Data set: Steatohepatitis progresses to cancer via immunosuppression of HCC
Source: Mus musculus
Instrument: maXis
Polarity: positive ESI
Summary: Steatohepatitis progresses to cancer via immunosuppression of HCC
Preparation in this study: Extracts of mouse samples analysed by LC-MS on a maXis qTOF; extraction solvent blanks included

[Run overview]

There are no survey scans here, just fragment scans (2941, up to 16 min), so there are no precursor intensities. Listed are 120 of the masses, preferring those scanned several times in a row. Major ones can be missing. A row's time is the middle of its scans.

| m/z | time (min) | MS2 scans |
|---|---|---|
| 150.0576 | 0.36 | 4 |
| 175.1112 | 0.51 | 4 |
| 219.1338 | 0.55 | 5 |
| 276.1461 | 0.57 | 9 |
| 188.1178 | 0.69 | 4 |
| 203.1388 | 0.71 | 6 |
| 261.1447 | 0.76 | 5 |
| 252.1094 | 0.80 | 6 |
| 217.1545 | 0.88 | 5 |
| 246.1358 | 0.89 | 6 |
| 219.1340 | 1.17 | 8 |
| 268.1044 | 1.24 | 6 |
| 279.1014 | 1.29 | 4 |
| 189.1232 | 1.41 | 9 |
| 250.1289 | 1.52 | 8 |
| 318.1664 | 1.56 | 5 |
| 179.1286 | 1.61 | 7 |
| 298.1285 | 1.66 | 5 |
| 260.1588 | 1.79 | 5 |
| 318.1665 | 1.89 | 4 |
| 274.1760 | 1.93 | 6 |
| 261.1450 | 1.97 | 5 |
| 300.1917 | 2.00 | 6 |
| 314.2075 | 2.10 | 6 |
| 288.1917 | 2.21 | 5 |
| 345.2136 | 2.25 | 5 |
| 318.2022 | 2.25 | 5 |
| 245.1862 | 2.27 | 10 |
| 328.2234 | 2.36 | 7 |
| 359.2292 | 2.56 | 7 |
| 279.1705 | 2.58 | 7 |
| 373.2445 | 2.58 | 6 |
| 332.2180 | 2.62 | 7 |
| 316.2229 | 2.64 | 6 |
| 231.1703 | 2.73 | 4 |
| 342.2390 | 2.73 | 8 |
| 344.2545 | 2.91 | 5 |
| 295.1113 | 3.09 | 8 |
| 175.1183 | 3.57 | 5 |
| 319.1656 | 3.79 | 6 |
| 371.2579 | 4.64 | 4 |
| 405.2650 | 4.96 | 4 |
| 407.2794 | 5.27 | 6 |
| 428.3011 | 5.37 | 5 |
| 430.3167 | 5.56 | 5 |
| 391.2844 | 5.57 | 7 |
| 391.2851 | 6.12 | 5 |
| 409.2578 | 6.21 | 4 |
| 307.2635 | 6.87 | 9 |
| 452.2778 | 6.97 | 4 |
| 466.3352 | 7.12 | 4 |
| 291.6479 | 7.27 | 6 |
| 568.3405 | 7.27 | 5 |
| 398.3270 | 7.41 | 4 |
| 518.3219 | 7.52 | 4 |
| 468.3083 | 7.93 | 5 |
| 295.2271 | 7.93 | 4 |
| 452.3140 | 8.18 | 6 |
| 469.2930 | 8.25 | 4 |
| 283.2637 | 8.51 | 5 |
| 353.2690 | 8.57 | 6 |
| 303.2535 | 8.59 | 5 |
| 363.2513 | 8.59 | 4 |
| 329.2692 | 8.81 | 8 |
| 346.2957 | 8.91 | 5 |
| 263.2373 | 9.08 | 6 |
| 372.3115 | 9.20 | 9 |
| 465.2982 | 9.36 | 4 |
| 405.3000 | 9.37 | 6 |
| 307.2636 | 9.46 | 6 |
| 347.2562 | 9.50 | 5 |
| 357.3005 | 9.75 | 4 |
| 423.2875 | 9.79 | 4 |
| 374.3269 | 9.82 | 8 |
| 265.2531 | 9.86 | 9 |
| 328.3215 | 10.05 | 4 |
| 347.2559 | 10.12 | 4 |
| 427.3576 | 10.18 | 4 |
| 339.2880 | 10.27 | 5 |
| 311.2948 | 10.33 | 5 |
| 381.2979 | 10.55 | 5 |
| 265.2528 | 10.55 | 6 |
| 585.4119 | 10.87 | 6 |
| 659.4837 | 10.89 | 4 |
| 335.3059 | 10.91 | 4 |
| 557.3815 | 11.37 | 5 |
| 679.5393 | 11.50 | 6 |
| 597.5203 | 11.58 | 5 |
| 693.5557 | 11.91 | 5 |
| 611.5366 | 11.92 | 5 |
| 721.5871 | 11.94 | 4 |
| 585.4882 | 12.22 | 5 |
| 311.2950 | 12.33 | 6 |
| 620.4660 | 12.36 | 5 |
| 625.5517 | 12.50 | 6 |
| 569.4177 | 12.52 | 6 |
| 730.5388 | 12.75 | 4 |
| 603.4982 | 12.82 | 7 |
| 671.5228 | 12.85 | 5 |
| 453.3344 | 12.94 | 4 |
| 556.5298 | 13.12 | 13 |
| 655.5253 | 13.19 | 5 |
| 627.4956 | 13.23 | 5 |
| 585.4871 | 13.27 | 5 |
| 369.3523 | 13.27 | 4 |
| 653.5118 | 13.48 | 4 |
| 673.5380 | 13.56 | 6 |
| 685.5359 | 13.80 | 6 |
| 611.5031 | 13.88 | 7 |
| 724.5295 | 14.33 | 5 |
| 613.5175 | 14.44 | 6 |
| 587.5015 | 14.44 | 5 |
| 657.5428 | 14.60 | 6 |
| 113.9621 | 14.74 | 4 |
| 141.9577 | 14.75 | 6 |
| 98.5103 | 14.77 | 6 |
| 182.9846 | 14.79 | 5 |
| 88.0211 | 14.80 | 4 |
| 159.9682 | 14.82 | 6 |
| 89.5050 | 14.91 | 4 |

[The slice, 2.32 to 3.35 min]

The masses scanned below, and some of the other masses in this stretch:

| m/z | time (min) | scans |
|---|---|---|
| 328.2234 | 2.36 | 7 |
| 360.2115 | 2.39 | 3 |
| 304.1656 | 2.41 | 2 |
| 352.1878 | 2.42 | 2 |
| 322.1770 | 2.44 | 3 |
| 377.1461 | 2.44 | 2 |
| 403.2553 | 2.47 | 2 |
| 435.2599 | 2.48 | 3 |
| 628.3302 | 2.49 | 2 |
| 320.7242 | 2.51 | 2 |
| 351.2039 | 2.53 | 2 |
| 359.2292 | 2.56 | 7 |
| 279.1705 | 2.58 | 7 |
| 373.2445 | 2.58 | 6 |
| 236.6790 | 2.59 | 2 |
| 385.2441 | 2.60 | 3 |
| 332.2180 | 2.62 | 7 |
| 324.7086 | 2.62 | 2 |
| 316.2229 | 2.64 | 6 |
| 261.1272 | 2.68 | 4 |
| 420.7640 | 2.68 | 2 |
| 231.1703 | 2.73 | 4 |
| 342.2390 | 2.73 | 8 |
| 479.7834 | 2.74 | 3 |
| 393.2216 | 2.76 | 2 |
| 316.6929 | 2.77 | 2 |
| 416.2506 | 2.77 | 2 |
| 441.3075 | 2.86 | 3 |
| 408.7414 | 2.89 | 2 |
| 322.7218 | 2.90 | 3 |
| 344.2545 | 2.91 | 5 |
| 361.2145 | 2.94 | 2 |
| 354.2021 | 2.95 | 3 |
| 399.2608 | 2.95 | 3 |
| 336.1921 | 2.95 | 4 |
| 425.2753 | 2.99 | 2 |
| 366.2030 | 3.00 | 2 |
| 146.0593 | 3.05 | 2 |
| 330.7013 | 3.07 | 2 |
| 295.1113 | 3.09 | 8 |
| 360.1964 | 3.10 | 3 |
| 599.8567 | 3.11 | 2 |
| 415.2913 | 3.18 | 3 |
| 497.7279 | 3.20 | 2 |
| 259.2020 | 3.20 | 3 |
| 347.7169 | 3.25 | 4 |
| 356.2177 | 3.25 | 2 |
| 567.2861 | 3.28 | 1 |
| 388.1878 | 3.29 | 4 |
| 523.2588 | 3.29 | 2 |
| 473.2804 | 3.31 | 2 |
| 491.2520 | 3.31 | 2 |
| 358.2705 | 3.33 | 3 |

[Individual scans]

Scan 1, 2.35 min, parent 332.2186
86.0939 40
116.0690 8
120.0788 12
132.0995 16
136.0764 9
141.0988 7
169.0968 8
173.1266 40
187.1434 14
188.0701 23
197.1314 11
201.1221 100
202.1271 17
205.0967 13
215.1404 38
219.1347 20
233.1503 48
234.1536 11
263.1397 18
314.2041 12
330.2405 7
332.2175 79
Tentative composition C15H30N3O5+. This scan alone may not settle the call.
Peaks:
  169.0968 C8H13N2O2+
  187.1434 C9H19N2O2+
  201.1221 C9H17N2O3+
  215.1404 C13H17N3+•
  219.1347 C12H17N3O+•
  233.1503 C13H19N3O+•
  332.2175 C15H30N3O5+ (precursor)
Structure candidates for C15H29N3O5 [M+H]+, most likely first:
  0.10 Ser-Leu-Leu, CC(C)CC(NC(=O)C(CC(C)C)NC(=O)C(N)CO)C(=O)O
  0.04 Ser-Ile-Leu, CCC(C)C(NC(=O)C(N)CO)C(=O)NC(CC(C)C)C(=O)O
  0.04 Ser-Leu-Ile, CCC(C)C(NC(=O)C(CC(C)C)NC(=O)C(N)CO)C(=O)O
  0.03 Ser-Ile-Ile, CCC(C)C(NC(=O)C(NC(=O)C(N)CO)C(C)CC)C(=O)O
  0.79 something else

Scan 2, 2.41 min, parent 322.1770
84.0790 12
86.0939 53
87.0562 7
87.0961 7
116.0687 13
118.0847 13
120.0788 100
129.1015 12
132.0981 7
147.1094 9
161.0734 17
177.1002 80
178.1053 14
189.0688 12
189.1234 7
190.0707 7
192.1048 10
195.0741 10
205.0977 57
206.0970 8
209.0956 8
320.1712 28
Tentative composition C16H24N3O4+. This scan alone may not settle the call.

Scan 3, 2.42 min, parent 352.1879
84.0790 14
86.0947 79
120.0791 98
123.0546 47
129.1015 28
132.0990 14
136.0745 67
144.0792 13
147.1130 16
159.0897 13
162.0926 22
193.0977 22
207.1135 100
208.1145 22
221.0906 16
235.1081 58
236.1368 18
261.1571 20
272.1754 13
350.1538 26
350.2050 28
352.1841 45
Tentative composition C17H26N3O5+. This scan alone may not settle the call.

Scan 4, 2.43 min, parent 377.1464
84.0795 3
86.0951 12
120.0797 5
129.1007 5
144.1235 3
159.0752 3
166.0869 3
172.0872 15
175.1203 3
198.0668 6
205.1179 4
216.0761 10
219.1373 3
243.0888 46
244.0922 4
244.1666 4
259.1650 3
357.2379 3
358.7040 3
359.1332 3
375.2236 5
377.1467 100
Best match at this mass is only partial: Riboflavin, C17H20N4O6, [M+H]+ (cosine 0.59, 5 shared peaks). Candidate ion formulas, none certain: C17H21N4O6+, score 0.10. Fragments with one fitting formula: 159.0752 C6H11N2O3+, 144.1235 C5H14N5+, 120.0797 C8H10N+.

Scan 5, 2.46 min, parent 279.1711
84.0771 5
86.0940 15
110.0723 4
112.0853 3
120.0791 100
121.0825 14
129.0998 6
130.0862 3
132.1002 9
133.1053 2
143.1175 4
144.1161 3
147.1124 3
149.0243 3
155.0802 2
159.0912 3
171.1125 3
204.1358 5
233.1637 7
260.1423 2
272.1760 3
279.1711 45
Composition C15H23N2O3+; not identified further. This scan alone may not settle the call.

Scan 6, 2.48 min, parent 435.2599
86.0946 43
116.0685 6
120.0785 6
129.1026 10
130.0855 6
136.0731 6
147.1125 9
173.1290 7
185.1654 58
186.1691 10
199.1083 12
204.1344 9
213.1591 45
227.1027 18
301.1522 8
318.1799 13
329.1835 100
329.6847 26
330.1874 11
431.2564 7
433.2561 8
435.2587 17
Tentative composition C22H35N4O5+. This scan alone may not settle the call.

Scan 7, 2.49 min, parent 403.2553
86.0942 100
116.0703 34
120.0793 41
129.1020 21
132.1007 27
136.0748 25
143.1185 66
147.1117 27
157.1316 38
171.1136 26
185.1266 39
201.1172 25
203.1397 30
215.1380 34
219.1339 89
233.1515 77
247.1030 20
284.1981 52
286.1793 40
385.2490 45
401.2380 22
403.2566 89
Fragments with one fitting formula: 147.1117 C6H15N2O2+, 129.1020 C6H13N2O+, 116.0703 C5H10NO2+.

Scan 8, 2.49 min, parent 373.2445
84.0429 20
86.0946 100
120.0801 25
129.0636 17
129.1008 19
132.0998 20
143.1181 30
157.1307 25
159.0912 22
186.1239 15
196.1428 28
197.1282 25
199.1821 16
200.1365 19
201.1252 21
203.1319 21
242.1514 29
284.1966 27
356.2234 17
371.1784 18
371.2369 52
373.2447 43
Tentative composition C17H33N4O5+. This scan alone may not settle the call.

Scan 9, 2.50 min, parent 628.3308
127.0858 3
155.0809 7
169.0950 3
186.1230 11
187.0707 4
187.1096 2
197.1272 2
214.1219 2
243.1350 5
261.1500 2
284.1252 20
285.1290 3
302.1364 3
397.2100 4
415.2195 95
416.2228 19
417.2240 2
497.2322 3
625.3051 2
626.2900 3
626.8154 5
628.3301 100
C27H46N7O10+; most likely C27H45N7O10 as [M+H]+. No structure assigned.
Peaks:
  155.0809 C7H11N2O2+
  186.1230 C8H16N3O2+
  187.0707 C7H11N2O4+
  243.1350 C12H15N6+
  628.3301 C27H46N7O10+ (precursor)
Structure candidates for C27H45N7O10 [M+H]+, most likely first:
  0.08 CCC(C)C(NC(=O)C(CCC(=O)O)NC(=O)CNC(=O)C1CCCN1C(=O)C(NC(=O)C(N)CC(N)=O)C(C)C)C(=O)O (in silico)
  0.03 CC(C)CC(NC(=O)C(CCC(=O)O)NC(=O)CNC(=O)C1CCCN1C(=O)C(NC(=O)C(N)CC(N)=O)C(C)C)C(=O)O (in silico)
  0.89 something else

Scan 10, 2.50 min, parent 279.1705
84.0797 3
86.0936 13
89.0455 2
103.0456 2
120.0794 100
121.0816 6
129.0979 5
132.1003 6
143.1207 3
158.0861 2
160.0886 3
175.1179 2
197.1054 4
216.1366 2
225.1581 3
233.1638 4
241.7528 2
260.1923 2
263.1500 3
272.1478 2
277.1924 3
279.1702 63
C15H23N2O3+; most likely C15H22N2O3 as [M+H]+. No structure assigned. This scan alone may not settle the call.
Peaks:
  120.0794 C8H10N+
  279.1702 C15H23N2O3+ (precursor)

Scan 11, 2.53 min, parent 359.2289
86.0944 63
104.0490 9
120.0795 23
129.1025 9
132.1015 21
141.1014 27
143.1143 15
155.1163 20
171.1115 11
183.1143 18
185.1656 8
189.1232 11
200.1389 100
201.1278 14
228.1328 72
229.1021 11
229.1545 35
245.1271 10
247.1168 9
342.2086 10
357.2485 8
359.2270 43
C16H31N4O5+; most likely C16H30N4O5 as [M+H]+. No structure assigned.
Peaks:
  104.0490 C7H6N+
  120.0795 C8H10N+
  129.1025 C6H13N2O+
  132.1015 C6H14NO2+
  141.1014 C7H13N2O+
  155.1163 C8H15N2O+
  171.1115 C8H15N2O2+
  189.1232 C8H17N2O3+
  200.1389 C9H18N3O2+
  228.1328 C10H18N3O3+
  229.1545 C11H21N2O3+
  245.1271 C14H17N2O2+
  359.2270 C16H31N4O5+ (precursor)

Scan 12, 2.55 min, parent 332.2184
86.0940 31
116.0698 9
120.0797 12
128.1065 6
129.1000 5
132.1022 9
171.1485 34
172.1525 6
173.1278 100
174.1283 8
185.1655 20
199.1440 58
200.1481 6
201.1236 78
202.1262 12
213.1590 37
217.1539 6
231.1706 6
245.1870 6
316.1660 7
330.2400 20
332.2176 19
C15H30N3O5+; most likely C15H29N3O5 as [M+H]+. No structure assigned.
Peaks:
  116.0698 C5H10NO2+
  120.0797 C8H10N+
  128.1065 C7H14NO+
  132.1022 C6H14NO2+
  171.1485 C9H19N2O+
  173.1278 C8H17N2O2+
  199.1440 C10H19N2O2+
  213.1590 C11H21N2O2+
  217.1539 C10H21N2O3+
  332.2176 C15H30N3O5+ (precursor)
Structure candidates for C15H29N3O5 [M+H]+, most likely first:
  0.11 Thr-Val-Leu, CC(C)CC(NC(=O)C(NC(=O)C(N)C(C)O)C(C)C)C(=O)O
  0.04 Thr-Val-Ile, CCC(C)C(NC(=O)C(NC(=O)C(N)C(C)O)C(C)C)C(=O)O
  0.85 something else

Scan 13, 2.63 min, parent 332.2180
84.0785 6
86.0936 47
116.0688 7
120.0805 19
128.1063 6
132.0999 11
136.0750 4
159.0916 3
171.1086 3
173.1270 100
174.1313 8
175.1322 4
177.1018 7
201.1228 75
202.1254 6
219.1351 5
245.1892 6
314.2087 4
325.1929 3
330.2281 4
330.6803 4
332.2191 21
C15H30N3O5+; most likely C15H29N3O5 as [M+H]+. No structure assigned.
Peaks:
  120.0805 C8H10N+
  128.1063 C7H14NO+
  173.1270 C8H17N2O2+
  177.1018 C10H13N2O+
  201.1228 C9H17N2O3+
  332.2191 C15H30N3O5+ (precursor)
Structure candidates for C15H29N3O5 [M+H]+, most likely first:
  0.23 Ser-Leu-Leu, CC(C)CC(NC(=O)C(CC(C)C)NC(=O)C(N)CO)C(=O)O
  0.09 Ser-Leu-Ile, CCC(C)C(NC(=O)C(CC(C)C)NC(=O)C(N)CO)C(=O)O
  0.07 Ser-Ile-Leu, CCC(C)C(NC(=O)C(N)CO)C(=O)NC(CC(C)C)C(=O)O
  0.05 Ser-Ile-Ile, CCC(C)C(NC(=O)C(NC(=O)C(N)CO)C(C)CC)C(=O)O
  0.56 something else

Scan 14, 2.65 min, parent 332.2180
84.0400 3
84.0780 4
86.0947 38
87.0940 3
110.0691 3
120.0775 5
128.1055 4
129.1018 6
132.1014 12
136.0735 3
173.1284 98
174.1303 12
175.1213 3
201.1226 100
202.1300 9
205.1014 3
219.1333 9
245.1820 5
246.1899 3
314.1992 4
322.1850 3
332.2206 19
C15H30N3O5+; most likely C15H29N3O5 as [M+H]+. No structure assigned.
Peaks:
  128.1055 C7H14NO+
  129.1018 C6H13N2O+
  132.1014 C6H14NO2+
  173.1284 C8H17N2O2+
  201.1226 C9H17N2O3+
  219.1333 C9H19N2O4+
Structure candidates for C15H29N3O5 [M+H]+, most likely first:
  0.23 Ser-Leu-Leu, CC(C)CC(NC(=O)C(CC(C)C)NC(=O)C(N)CO)C(=O)O
  0.09 Ser-Leu-Ile, CCC(C)C(NC(=O)C(CC(C)C)NC(=O)C(N)CO)C(=O)O
  0.07 Ser-Ile-Leu, CCC(C)C(NC(=O)C(N)CO)C(=O)NC(CC(C)C)C(=O)O
  0.05 Ser-Ile-Ile, CCC(C)C(NC(=O)C(NC(=O)C(N)CO)C(C)CC)C(=O)O
  0.56 something else

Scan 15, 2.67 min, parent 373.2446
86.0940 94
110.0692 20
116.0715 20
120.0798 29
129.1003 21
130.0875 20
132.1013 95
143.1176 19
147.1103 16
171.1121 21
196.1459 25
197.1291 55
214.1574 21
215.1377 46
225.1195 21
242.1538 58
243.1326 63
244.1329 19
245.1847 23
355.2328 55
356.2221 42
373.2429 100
C17H33N4O5+; most likely C17H32N4O5 as [M+H]+. No structure assigned.
Peaks:
  120.0798 C8H10N+
  132.1013 C6H14NO2+
  143.1176 C7H15N2O+
  171.1121 C8H15N2O2+
  214.1574 C15H20N+
  215.1377 C10H19N2O3+
  242.1538 C16H20NO+
  243.1326 C11H19N2O4+
  245.1847 C12H25N2O3+
  355.2328 C17H31N4O4+ (H2O lost)
  373.2429 C17H33N4O5+ (precursor)

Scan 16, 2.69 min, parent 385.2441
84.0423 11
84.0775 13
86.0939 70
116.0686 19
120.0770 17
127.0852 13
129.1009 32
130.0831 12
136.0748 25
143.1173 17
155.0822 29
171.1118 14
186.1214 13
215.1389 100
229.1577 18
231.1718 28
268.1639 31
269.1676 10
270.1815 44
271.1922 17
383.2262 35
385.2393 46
C18H33N4O5+; most likely C18H32N4O5 as [M+H]+. No structure assigned.
Peaks:
  120.0770 C3H10N3O2+
  127.0852 C6H11N2O+
  129.1009 C6H13N2O+
  136.0748 C8H10NO+
  143.1173 C7H15N2O+
  171.1118 C8H15N2O2+
  215.1389 C10H19N2O3+
  229.1577 C16H21O+
  231.1718 C14H21N3+•
  268.1639 C13H22N3O3+
  385.2393 C18H33N4O5+ (precursor)

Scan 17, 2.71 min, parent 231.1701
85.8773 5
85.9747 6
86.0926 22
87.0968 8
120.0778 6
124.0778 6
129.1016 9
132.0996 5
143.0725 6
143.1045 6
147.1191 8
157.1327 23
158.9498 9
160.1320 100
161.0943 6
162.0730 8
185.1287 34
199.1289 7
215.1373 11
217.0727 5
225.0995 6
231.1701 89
C11H23N2O3+; most likely C11H22N2O3 as [M+H]+. No structure assigned. Likely class: Carboxylic acids and derivatives.
Peaks:
  129.1016 C6H13N2O+
  157.1327 C8H17N2O+ (C3H6O2 lost)
  160.1320 C8H18NO2+ (C3H5NO lost)
  215.1373 C10H19N2O3+ (CH4 lost)
  231.1701 C11H23N2O3+ (precursor)

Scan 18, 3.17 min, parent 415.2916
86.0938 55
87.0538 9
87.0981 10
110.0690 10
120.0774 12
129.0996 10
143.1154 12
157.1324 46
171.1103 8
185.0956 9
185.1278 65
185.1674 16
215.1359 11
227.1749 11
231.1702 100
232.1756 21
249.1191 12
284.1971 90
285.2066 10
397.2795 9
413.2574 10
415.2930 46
C20H39N4O5+; most likely C20H38N4O5 as [M+H]+. No structure assigned. Likely class: Polypeptides.
Peaks:
  157.1324 C8H17N2O+
  185.0956 C13H13O+
  185.1278 C9H17N2O2+
  227.1749 C12H23N2O2+
  231.1702 C11H23N2O3+
  249.1191 C8H17N4O5+
  285.2066 C17H25N4+
  397.2795 C20H37N4O4+ (H2O lost)
  415.2930 C20H39N4O5+ (precursor)

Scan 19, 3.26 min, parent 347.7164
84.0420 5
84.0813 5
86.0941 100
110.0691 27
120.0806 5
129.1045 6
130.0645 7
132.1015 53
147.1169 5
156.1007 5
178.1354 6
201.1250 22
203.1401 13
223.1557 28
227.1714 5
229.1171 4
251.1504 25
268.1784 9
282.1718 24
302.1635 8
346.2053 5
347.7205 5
Fragments with one fitting formula: 132.1015 C6H14NO2+, 130.0645 C9H8N+, 120.0806 C8H10N+.

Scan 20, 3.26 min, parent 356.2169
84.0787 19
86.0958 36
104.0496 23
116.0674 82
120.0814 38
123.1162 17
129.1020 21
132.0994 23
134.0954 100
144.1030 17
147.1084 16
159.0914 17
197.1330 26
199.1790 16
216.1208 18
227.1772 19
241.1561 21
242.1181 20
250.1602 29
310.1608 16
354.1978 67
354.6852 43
Tentative composition C17H30N3O5+. This scan alone may not settle the call.

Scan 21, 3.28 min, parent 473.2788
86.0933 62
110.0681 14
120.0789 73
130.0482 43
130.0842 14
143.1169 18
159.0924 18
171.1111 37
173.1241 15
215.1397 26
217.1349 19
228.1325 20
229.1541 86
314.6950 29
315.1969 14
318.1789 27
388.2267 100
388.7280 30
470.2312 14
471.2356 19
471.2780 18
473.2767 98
C22H41N4O5S+; most likely C22H40N4O5S as [M+H]+. No structure assigned. This scan alone may not settle the call.
Peaks:
  143.1169 C7H15N2O+
  171.1111 C8H15N2O2+
  228.1325 C10H18N3O3+
  229.1541 C11H21N2O3+
  315.1969 C17H31O3S+
  473.2767 C22H41N4O5S+ (precursor)

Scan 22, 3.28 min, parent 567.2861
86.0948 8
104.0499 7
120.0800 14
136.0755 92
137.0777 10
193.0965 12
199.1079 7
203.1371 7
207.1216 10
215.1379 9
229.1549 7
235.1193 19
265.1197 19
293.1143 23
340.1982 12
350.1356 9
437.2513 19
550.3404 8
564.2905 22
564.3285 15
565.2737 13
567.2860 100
Fragments with one fitting formula: 136.0755 C8H10NO+, 120.0800 C8H10N+.

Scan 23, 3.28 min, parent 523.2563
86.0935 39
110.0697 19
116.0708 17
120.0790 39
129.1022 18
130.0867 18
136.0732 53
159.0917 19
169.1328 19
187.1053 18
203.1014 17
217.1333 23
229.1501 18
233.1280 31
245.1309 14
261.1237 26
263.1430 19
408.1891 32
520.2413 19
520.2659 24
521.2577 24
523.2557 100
Tentative composition C28H35N4O6+.

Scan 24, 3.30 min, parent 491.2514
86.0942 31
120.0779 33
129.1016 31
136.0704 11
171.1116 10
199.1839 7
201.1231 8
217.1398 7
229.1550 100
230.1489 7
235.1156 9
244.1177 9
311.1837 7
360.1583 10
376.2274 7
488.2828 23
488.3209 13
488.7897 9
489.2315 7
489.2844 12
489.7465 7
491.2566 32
Tentative composition C24H35N4O7+. This scan alone may not settle the call.

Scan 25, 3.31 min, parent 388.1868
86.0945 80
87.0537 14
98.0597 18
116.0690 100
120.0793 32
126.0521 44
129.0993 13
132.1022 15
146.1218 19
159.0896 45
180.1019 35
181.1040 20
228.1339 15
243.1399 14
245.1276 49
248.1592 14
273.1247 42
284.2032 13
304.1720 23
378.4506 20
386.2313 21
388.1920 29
Tentative composition C20H26N3O5+.

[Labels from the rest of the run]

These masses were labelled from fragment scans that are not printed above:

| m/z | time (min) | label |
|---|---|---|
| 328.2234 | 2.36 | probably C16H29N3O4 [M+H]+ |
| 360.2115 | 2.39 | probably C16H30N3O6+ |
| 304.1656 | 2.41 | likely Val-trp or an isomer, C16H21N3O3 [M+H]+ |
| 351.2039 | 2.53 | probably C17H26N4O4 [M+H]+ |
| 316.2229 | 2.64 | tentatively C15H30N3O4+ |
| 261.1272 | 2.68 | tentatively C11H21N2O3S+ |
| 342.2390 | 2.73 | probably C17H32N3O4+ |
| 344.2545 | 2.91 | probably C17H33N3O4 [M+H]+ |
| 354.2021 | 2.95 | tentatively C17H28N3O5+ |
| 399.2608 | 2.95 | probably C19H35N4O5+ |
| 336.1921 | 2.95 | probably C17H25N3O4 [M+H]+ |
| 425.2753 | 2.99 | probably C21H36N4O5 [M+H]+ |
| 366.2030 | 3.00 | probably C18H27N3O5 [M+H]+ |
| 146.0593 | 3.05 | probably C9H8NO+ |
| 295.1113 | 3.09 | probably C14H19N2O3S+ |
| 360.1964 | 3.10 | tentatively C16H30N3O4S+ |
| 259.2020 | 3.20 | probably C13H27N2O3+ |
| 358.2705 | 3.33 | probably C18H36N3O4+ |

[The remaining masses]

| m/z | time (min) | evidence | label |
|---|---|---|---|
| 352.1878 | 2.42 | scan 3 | tentatively C17H26N3O5+ |
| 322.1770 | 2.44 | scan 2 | tentatively C16H24N3O4+ |
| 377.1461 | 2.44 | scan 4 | not assigned |
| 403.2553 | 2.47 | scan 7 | not assigned |
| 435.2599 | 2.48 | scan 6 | tentatively C22H35N4O5+ |
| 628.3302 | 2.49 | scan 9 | probably C27H45N7O10 [M+H]+ |
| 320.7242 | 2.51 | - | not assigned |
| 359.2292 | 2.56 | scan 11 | probably C16H30N4O5 [M+H]+ |
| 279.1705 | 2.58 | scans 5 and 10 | probably C15H22N2O3 [M+H]+ |
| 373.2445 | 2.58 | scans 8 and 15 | probably C17H32N4O5 [M+H]+ |
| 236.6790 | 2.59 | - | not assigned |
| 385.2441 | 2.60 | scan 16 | probably C18H32N4O5 [M+H]+ |
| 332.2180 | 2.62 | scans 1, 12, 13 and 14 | probably C15H29N3O5 [M+H]+ |
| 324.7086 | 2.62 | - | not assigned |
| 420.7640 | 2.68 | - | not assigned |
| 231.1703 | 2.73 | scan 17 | probably C11H22N2O3 [M+H]+ |
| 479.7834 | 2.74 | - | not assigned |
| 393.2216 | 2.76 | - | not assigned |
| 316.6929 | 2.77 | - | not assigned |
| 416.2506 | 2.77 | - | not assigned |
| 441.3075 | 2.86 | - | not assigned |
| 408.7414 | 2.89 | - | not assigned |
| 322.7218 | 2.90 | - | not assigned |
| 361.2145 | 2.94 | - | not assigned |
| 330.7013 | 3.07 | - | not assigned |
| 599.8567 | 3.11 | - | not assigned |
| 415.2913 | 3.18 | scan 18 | probably C20H38N4O5 [M+H]+ |
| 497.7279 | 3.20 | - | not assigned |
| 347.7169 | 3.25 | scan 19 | not assigned |
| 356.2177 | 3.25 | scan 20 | tentatively C17H30N3O5+ |
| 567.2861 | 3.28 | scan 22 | not assigned |
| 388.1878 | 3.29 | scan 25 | tentatively C20H26N3O5+ |
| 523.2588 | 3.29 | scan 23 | tentatively C28H35N4O6+ |
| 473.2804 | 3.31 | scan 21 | probably C22H40N4O5S [M+H]+ |
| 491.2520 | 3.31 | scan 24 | tentatively C24H35N4O7+ |